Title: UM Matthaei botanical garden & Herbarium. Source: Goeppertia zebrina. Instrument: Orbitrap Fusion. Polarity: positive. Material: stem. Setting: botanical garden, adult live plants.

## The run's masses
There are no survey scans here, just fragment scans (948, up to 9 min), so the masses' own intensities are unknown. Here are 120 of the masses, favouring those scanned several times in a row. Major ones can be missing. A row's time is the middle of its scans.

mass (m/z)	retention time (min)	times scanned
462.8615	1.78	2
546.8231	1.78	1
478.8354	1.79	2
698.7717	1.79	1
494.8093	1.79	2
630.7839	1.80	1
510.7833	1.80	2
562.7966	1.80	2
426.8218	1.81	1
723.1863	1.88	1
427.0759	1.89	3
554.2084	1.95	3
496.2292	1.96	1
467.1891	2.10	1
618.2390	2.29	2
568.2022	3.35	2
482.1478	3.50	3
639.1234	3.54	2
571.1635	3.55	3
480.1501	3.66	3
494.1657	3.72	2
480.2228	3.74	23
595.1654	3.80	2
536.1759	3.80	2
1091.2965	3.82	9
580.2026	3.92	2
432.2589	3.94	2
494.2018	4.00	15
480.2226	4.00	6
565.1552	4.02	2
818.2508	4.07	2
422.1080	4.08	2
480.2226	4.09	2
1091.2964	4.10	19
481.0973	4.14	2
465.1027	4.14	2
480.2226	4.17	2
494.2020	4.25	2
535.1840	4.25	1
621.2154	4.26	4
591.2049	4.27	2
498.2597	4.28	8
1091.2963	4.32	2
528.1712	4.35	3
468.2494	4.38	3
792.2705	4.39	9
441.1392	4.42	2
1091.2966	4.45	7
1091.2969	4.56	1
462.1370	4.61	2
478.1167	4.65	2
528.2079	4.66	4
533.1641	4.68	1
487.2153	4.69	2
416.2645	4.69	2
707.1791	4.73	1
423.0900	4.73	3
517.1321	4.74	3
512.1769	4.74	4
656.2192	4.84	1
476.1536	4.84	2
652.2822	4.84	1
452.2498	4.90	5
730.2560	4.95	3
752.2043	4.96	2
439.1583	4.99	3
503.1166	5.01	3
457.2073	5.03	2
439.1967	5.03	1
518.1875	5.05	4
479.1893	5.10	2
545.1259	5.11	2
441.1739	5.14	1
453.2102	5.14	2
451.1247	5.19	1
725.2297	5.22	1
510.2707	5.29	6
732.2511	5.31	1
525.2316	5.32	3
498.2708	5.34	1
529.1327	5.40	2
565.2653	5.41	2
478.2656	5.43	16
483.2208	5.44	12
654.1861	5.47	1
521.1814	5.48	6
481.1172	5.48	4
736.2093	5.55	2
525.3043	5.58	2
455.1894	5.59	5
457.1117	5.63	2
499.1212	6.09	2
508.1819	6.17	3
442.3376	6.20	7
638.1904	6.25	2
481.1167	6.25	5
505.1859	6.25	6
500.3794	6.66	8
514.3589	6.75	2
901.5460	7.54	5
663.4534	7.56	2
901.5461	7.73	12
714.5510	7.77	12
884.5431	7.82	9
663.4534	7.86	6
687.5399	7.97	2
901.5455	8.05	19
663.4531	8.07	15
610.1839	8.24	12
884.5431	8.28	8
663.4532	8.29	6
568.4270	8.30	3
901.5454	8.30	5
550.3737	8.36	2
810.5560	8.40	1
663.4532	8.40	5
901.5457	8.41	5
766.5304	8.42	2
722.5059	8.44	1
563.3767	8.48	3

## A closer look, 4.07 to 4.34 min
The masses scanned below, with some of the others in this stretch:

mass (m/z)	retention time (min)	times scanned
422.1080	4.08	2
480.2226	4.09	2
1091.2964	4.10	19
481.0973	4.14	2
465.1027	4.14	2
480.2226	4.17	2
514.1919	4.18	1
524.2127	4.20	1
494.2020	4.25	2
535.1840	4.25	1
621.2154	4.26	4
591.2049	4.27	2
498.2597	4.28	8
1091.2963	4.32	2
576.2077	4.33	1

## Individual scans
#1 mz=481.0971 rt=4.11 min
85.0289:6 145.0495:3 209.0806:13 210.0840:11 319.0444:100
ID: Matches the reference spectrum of Myricetin-3-O-galactoside. Formula C21H20O13, ion [M+H]+, structure OC1C(O)C(CO)OC(Oc2c(-c3cc(O)c(O)c(O)c3)oc3cc(O)cc(O)c3c2=O)C1O. Isomers are not excluded. Class: Phenylpropanoids and polyketides > Flavonoids.
Fragment ions: 319.0444: C15H11O8+; 145.0495: C6H9O4+; 85.0289: C4H5O2+

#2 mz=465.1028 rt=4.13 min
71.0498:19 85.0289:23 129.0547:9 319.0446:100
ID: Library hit: Myricitrin; C21H20O12; [M+H]+; CC1OC(Oc2c(-c3cc(O)c(O)c(O)c3)oc3cc(O)cc(O)c3c2=O)C(O)C(O)C1O. A positional isomer or stereoisomer could give the same spectrum.
Fragment ions: 319.0446: C15H11O8+; 129.0547: C6H9O3+; 85.0289: C4H5O2+; 71.0498: C4H7O+

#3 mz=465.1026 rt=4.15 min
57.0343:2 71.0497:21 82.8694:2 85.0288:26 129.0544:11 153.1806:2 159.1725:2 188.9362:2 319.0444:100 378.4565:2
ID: Neutral formula C21H20O12 ([M+H]+); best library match Myricitrin, SMILES CC1OC(Oc2c(-c3cc(O)c(O)c(O)c3)oc3cc(O)cc(O)c3c2=O)C(O)C(O)C1O. No standard was run, so an isomer is possible. Class: Phenylpropanoids and polyketides / Flavonoids.
Fragment ions: 319.0444: C15H11O8+; 129.0544: C6H9O3+; 85.0288: C4H5O2+; 71.0497: C4H7O+; 57.0343: C3H5O+

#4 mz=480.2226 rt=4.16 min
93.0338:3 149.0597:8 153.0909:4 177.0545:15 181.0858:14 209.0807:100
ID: Likely formula C24H30O9 ([M+NH4]+, ion C24H34NO9+). Estimated probability 0.96.
Fragment ions: 209.0807: C11H13O4+; 181.0858: C10H13O3+; 177.0545: C10H9O3+; 153.0909: C9H13O2+; 149.0597: C9H9O2+

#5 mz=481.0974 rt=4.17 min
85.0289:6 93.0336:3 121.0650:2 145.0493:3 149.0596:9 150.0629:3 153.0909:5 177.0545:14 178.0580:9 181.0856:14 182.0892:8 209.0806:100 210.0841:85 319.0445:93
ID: [M+H]+ of C21H20O13; probably Myricetin-3-O-galactoside, O=c1c(OC2OC(CO)C(O)C(O)C2O)c(-c2cc(O)c(O)c(O)c2)oc2cc(O)cc(O)c12 or a near isomer. Estimated probability 0.83.
Fragment ions: 319.0445: C15H11O8+; 209.0806: C11H13O4+; 181.0856: C10H13O3+; 177.0545: C10H9O3+; 153.0909: C9H13O2+; 149.0596: C9H9O2+; 85.0289: C4H5O2+
Ranked candidates for C21H20O13 [M+H]+: Myricetin-3-O-galactoside, O=c1c(OC2OC(CO)C(O)C(O)C2O)c(-c2cc(O)c(O)c(O)c2)oc2cc(O)cc(O)c12 (16%); none of these (84%)

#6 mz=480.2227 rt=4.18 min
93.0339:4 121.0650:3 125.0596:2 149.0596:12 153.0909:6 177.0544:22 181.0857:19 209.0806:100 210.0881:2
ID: Likely formula C24H30O9 ([M+NH4]+, ion C24H34NO9+). Estimated probability 0.97.
Fragment ions: 209.0806: C11H13O4+; 181.0857: C10H13O3+; 177.0544: C10H9O3+; 153.0909: C9H13O2+; 149.0596: C9H9O2+; 93.0339: C6H5O+

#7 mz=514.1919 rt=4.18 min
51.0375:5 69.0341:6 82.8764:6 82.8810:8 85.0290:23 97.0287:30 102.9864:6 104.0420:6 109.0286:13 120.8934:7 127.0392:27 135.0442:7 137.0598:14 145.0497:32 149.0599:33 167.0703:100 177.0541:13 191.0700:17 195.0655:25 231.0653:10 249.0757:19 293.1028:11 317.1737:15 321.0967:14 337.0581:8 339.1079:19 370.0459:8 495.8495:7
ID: Likely formula C23H28O12 ([M+NH4]+, ion C23H32NO12+). Estimated probability 0.97.
Fragment ions: 339.1079: C16H19O8+; 321.0967: C16H17O7+; 317.1737: C19H25O4+; 293.1028: C15H17O6+; 249.0757: C13H13O5+; 231.0653: C13H11O4+; 195.0655: C10H11O4+; 191.0700: C11H11O3+; 177.0541: C10H9O3+; 167.0703: C9H11O3+; 149.0599: C9H9O2+; 145.0497: C6H9O4+; 137.0598: C8H9O2+; 135.0442: C8H7O2+; 127.0392: C6H7O3+; 109.0286: C6H5O2+; 97.0287: C5H5O2+; 85.0290: C4H5O2+; 69.0341: C4H5O+

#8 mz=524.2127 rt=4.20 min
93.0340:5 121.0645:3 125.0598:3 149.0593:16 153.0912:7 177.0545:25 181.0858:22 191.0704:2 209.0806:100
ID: Likely formula C25H30O11 ([M+NH4]+, ion C25H34NO11+). Estimated probability 0.90.
Fragment ions: 209.0806: C11H13O4+; 181.0858: C10H13O3+; 177.0545: C10H9O3+; 153.0912: C9H13O2+; 149.0593: C9H9O2+; 93.0340: C6H5O+

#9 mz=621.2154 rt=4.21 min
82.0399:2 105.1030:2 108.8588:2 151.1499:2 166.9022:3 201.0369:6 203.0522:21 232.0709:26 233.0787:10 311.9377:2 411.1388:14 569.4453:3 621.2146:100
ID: Likely formula C28H38O14 ([M+Na]+, ion C28H38NaO14+). Estimated probability 0.97.
Fragment ions: 621.2146: precursor; 233.0787: C11H14NaO4+; 232.0709: C11H13NaO4+•; 203.0522: C6H12NaO6+; 201.0369: C6H10NaO6+
Ranked candidates for C28H38O14 [M+Na]+: COc1cc(C(OC2OC(CO)C(O)C(O)C2O)C(CO)Oc2c(OC)cc(C=CCO)cc2OC)cc(OC)c1O (49%); COc1cc(C(O)C(COC2OC(CO)C(O)C(O)C2O)Oc2c(OC)cc(CC=CO)cc2OC)cc(OC)c1O (10%); COc1cc(C(O)C(COC2C(O)OC(CO)C(O)C2O)Oc2c(OC)cc(C=CCO)cc2OC)cc(OC)c1O (4%); none of these (37%)

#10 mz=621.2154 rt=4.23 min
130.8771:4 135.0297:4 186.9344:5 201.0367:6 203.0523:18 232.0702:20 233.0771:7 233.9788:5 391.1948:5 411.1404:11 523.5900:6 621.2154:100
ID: Likely formula C28H38O14 ([M+Na]+, ion C28H38NaO14+). Estimated probability 0.95.
Fragment ions: 621.2154: precursor; 411.1404: C21H24NaO7+; 232.0702: C11H13NaO4+•; 203.0523: C6H12NaO6+; 201.0367: C6H10NaO6+; 135.0297: C4H7O5+
Ranked candidates for C28H38O14 [M+Na]+: COc1cc(C(OC2OC(CO)C(O)C(O)C2O)C(CO)Oc2c(OC)cc(C=CCO)cc2OC)cc(OC)c1O (49%); COc1cc(C(O)C(COC2OC(CO)C(O)C(O)C2O)Oc2c(OC)cc(CC=CO)cc2OC)cc(OC)c1O (10%); COc1cc(C(O)C(COC2C(O)OC(CO)C(O)C2O)Oc2c(OC)cc(C=CCO)cc2OC)cc(OC)c1O (4%); none of these (37%)

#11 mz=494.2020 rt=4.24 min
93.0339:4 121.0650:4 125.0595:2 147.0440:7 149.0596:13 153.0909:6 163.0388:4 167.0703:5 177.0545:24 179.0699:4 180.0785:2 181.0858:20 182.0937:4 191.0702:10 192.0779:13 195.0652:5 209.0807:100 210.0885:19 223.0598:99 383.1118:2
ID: Likely formula C24H28O10 ([M+NH4]+, ion C24H32NO10+). Estimated probability 0.99.
Fragment ions: 223.0598: C11H11O5+; 210.0885: C11H14O4+•; 209.0807: C11H13O4+; 195.0652: C10H11O4+; 192.0779: C11H12O3+•; 191.0702: C11H11O3+; 181.0858: C10H13O3+; 179.0699: C10H11O3+; 177.0545: C10H9O3+; 167.0703: C9H11O3+; 163.0388: C9H7O3+; 153.0909: C9H13O2+; 149.0596: C9H9O2+; 147.0440: C9H7O2+; 93.0339: C6H5O+
Ranked candidates for C24H28O10 [M+NH4]+: COc1cc(C(=O)C(COC(C)=O)Oc2c(OC)cc(C)cc2OC)cc(OC)c1OC(C)=O (8%); COc1cc(C(OC(C)=O)C(C)Oc2c(OC)cc(C=CC(=O)O)cc2OC)cc(OC)c1O (in silico) (4%); none of these (88%)

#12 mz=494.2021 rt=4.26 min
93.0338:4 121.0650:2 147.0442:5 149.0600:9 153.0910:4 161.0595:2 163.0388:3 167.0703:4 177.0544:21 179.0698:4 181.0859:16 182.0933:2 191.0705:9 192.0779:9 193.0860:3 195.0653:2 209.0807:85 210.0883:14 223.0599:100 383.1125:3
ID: Likely formula C24H28O10 ([M+NH4]+, ion C24H32NO10+). Estimated probability 0.99.
Fragment ions: 223.0599: C11H11O5+; 210.0883: C11H14O4+•; 209.0807: C11H13O4+; 191.0705: C11H11O3+; 181.0859: C10H13O3+; 179.0698: C10H11O3+; 177.0544: C10H9O3+; 149.0600: C9H9O2+; 147.0442: C9H7O2+
Ranked candidates for C24H28O10 [M+NH4]+: COc1cc(C(=O)C(COC(C)=O)Oc2c(OC)cc(C)cc2OC)cc(OC)c1OC(C)=O (8%); COc1cc(C(OC(C)=O)C(C)Oc2c(OC)cc(C=CC(=O)O)cc2OC)cc(OC)c1O (in silico) (4%); none of these (88%)

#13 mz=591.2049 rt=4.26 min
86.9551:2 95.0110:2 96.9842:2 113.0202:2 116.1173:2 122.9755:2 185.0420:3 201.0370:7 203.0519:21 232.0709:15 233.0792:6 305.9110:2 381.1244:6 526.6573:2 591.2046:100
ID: Likely formula C27H36O13 ([M+Na]+, ion C27H36NaO13+). Estimated probability 0.94.
Fragment ions: 591.2046: precursor; 233.0792: C11H14NaO4+; 232.0709: C11H13NaO4+•; 203.0519: C6H12NaO6+; 201.0370: C6H10NaO6+; 185.0420: C6H10NaO5+; 113.0202: C3H6NaO3+; 95.0110: C3H4NaO2+
Ranked candidates for C27H36O13 [M+Na]+: Guaiacylglycerol beta-sinapyl ether 7-O-glucoside, COc1cc(C(OC2OC(CO)C(O)C(O)C2O)C(CO)Oc2c(OC)cc(C=CCO)cc2OC)ccc1O (46%); COc1cc(C=CCO)ccc1OC(CO)C(OC1OC(CO)C(O)C(O)C1O)c1cc(OC)c(O)c(OC)c1 (13%); Citrusin B, COc1cc(C(O)C(CO)Oc2c(OC)cc(C=CCO)cc2OC)ccc1OC1OC(CO)C(O)C(O)C1O (6%); none of these (35%)

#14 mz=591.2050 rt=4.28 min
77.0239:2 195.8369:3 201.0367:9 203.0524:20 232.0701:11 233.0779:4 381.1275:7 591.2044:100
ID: Likely formula C27H36O13 ([M+Na]+, ion C27H36NaO13+). Estimated probability 0.94.
Fragment ions: 591.2044: precursor; 233.0779: C11H14NaO4+; 232.0701: C11H13NaO4+•; 203.0524: C6H12NaO6+; 201.0367: C6H10NaO6+; 77.0239: C2H5O3+
Ranked candidates for C27H36O13 [M+Na]+: Guaiacylglycerol beta-sinapyl ether 7-O-glucoside, COc1cc(C(OC2OC(CO)C(O)C(O)C2O)C(CO)Oc2c(OC)cc(C=CCO)cc2OC)ccc1O (46%); COc1cc(C=CCO)ccc1OC(CO)C(OC1OC(CO)C(O)C(O)C1O)c1cc(OC)c(O)c(OC)c1 (13%); Citrusin B, COc1cc(C(O)C(CO)Oc2c(OC)cc(C=CCO)cc2OC)ccc1OC1OC(CO)C(O)C(O)C1O (6%); none of these (35%)

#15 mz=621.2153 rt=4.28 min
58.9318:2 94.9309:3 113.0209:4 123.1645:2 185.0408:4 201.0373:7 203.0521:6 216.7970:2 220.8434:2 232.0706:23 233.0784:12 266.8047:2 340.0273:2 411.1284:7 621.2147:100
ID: Likely formula C28H38O14 ([M+Na]+, ion C28H38NaO14+). Estimated probability 0.91.
Fragment ions: 621.2147: precursor; 233.0784: C11H14NaO4+; 232.0706: C11H13NaO4+•; 203.0521: C6H12NaO6+; 201.0373: C6H10NaO6+; 113.0209: C3H6NaO3+
Ranked candidates for C28H38O14 [M+Na]+: COc1cc(C(OC2OC(CO)C(O)C(O)C2O)C(CO)Oc2c(OC)cc(C=CCO)cc2OC)cc(OC)c1O (49%); COc1cc(C(O)C(COC2OC(CO)C(O)C(O)C2O)Oc2c(OC)cc(CC=CO)cc2OC)cc(OC)c1O (10%); COc1cc(C(O)C(COC2C(O)OC(CO)C(O)C2O)Oc2c(OC)cc(C=CCO)cc2OC)cc(OC)c1O (4%); none of these (37%)

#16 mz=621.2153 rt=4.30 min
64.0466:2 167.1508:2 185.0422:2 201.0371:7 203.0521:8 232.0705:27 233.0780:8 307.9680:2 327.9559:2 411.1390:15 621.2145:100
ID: Likely formula C28H38O14 ([M+Na]+, ion C28H38NaO14+). Estimated probability 0.99.
Fragment ions: 621.2145: precursor; 233.0780: C11H14NaO4+; 232.0705: C11H13NaO4+•; 203.0521: C6H12NaO6+; 201.0371: C6H10NaO6+; 185.0422: C6H10NaO5+
Ranked candidates for C28H38O14 [M+Na]+: COc1cc(C(OC2OC(CO)C(O)C(O)C2O)C(CO)Oc2c(OC)cc(C=CCO)cc2OC)cc(OC)c1O (49%); COc1cc(C(O)C(COC2OC(CO)C(O)C(O)C2O)Oc2c(OC)cc(CC=CO)cc2OC)cc(OC)c1O (10%); COc1cc(C(O)C(COC2C(O)OC(CO)C(O)C2O)Oc2c(OC)cc(C=CCO)cc2OC)cc(OC)c1O (4%); none of these (37%)

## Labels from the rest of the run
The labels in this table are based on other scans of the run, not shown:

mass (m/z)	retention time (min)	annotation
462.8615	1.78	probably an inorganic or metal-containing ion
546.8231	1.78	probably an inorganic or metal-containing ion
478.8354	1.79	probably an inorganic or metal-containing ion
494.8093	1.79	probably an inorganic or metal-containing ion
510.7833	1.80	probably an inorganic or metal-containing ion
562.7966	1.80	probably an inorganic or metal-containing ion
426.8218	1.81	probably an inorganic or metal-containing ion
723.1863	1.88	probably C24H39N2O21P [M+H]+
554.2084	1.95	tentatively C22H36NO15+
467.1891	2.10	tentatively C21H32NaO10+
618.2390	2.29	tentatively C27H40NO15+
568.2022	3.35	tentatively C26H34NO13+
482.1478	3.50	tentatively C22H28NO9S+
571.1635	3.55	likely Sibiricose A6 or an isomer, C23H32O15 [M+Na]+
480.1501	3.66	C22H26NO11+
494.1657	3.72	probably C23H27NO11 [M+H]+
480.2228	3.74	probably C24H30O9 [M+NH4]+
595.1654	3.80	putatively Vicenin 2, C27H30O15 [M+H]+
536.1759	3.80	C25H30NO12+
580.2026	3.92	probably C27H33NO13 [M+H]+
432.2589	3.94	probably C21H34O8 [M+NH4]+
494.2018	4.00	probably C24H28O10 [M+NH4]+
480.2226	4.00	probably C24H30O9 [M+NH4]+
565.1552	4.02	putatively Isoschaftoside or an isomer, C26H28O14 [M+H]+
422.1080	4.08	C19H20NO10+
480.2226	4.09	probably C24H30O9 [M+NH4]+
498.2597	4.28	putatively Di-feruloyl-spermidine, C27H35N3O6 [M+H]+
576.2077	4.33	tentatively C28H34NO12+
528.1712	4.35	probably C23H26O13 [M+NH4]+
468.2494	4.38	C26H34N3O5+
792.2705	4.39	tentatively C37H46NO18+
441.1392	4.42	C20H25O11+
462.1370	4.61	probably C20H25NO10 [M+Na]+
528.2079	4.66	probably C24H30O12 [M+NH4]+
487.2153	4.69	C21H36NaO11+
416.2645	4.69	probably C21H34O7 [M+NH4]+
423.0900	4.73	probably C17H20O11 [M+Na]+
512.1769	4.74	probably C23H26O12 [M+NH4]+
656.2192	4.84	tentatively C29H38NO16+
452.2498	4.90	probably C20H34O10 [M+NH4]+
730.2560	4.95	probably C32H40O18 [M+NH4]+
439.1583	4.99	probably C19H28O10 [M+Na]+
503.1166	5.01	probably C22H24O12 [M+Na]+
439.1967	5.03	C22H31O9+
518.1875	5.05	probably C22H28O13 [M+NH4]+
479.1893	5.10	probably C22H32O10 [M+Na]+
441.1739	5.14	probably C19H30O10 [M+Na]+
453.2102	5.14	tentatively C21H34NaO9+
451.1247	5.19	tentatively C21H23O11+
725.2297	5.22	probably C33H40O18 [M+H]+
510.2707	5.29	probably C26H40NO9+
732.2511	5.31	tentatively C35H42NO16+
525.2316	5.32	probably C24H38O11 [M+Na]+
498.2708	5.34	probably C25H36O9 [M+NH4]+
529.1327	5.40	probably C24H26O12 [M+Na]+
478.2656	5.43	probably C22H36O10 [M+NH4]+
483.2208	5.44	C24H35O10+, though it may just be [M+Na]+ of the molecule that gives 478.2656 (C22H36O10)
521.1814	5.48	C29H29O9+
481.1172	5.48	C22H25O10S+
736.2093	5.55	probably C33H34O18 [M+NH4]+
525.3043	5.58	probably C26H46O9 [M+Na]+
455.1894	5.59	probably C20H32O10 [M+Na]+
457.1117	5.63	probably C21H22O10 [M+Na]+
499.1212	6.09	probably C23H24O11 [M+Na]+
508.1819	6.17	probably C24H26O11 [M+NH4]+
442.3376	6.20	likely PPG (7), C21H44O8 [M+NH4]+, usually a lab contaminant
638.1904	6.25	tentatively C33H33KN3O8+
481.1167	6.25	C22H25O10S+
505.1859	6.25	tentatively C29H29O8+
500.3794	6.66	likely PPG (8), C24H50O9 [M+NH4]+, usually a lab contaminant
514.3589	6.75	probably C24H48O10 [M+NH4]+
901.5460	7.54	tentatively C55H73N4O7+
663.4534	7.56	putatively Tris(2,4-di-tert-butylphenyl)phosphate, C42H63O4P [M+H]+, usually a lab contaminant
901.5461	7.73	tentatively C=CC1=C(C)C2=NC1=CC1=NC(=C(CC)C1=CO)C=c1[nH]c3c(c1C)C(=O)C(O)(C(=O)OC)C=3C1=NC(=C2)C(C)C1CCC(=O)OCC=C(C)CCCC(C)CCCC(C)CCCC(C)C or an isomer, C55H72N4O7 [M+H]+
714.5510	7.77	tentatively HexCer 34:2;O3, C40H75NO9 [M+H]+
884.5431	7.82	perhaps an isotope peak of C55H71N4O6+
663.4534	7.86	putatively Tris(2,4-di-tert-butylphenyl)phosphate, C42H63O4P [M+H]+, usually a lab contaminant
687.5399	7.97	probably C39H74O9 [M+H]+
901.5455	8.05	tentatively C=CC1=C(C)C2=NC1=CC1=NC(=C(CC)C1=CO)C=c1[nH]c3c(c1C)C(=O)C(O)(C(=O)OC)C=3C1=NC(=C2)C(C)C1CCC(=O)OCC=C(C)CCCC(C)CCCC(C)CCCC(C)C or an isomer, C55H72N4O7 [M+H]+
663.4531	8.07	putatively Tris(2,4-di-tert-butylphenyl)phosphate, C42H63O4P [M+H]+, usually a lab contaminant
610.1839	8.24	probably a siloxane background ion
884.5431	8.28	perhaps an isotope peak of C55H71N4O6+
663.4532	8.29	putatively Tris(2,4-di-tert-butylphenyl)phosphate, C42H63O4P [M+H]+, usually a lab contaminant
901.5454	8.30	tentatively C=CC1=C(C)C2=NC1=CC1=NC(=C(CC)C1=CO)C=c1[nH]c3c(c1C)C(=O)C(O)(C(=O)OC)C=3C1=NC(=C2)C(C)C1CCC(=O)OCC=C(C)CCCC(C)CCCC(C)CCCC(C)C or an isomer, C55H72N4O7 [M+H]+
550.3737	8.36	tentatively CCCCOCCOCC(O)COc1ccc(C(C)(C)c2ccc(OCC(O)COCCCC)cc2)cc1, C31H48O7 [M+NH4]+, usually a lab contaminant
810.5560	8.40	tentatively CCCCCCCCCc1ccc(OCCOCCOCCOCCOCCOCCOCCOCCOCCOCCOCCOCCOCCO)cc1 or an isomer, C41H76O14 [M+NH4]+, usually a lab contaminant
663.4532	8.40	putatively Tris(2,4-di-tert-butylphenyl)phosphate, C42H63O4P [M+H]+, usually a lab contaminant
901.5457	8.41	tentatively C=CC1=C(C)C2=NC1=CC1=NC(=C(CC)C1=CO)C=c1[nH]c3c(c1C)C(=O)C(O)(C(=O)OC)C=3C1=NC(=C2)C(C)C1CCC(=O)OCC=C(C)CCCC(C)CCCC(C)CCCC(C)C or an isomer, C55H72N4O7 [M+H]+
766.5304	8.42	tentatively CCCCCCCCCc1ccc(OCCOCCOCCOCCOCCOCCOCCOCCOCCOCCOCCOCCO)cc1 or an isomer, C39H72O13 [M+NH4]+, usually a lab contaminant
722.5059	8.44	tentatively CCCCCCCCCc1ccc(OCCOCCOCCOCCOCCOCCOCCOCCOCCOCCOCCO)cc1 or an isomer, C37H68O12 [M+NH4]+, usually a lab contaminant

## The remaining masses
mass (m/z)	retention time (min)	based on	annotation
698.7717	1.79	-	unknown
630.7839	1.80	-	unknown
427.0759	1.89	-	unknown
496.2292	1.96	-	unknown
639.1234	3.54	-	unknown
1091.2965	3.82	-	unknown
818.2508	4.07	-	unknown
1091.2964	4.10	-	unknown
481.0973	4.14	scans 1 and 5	putatively Myricetin-3-O-galactoside or an isomer, C21H20O13 [M+H]+
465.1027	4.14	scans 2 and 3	putatively Myricitrin or an isomer, C21H20O12 [M+H]+
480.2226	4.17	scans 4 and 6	probably C24H30O9 [M+NH4]+
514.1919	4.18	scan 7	probably C23H28O12 [M+NH4]+
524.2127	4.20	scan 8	probably C25H30O11 [M+NH4]+
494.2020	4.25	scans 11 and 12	probably C24H28O10 [M+NH4]+
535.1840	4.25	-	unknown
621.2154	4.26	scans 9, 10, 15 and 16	probably C28H38O14 [M+Na]+
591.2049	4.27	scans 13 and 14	probably C27H36O13 [M+Na]+
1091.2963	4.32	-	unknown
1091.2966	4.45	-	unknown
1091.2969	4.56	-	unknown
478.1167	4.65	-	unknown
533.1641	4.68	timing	probably [M+Na]+ of the molecule that gives 528.2079 (C24H30O12)
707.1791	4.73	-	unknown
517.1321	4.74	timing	probably [M+Na]+ of the molecule that gives 512.1769 (C23H26O12)
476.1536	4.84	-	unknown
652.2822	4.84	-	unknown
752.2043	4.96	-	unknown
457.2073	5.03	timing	probably [M+H]+ of the molecule that gives 479.1893 (C22H32O10)
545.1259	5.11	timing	probably [M+2Na-H]+ of the molecule that gives 518.1875 (C22H28O13)
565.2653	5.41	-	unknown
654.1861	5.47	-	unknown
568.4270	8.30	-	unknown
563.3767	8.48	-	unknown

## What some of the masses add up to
- At 4.66 min, 2 masses probably come from one molecule, C24H30O12: 528.2079 [M+NH4]+ and 533.1641 [M+Na]+.
- At 4.74 min, 2 masses probably come from one molecule, C23H26O12: 512.1769 [M+NH4]+ and 517.1321 [M+Na]+.
- At 5.05 min, 2 masses probably come from one molecule, C22H28O13: 518.1875 [M+NH4]+ and 545.1259 [M+2Na-H]+.
- At 5.10 min, 2 masses probably come from one molecule, C22H32O10: 479.1893 [M+Na]+ and 457.2073 [M+H]+.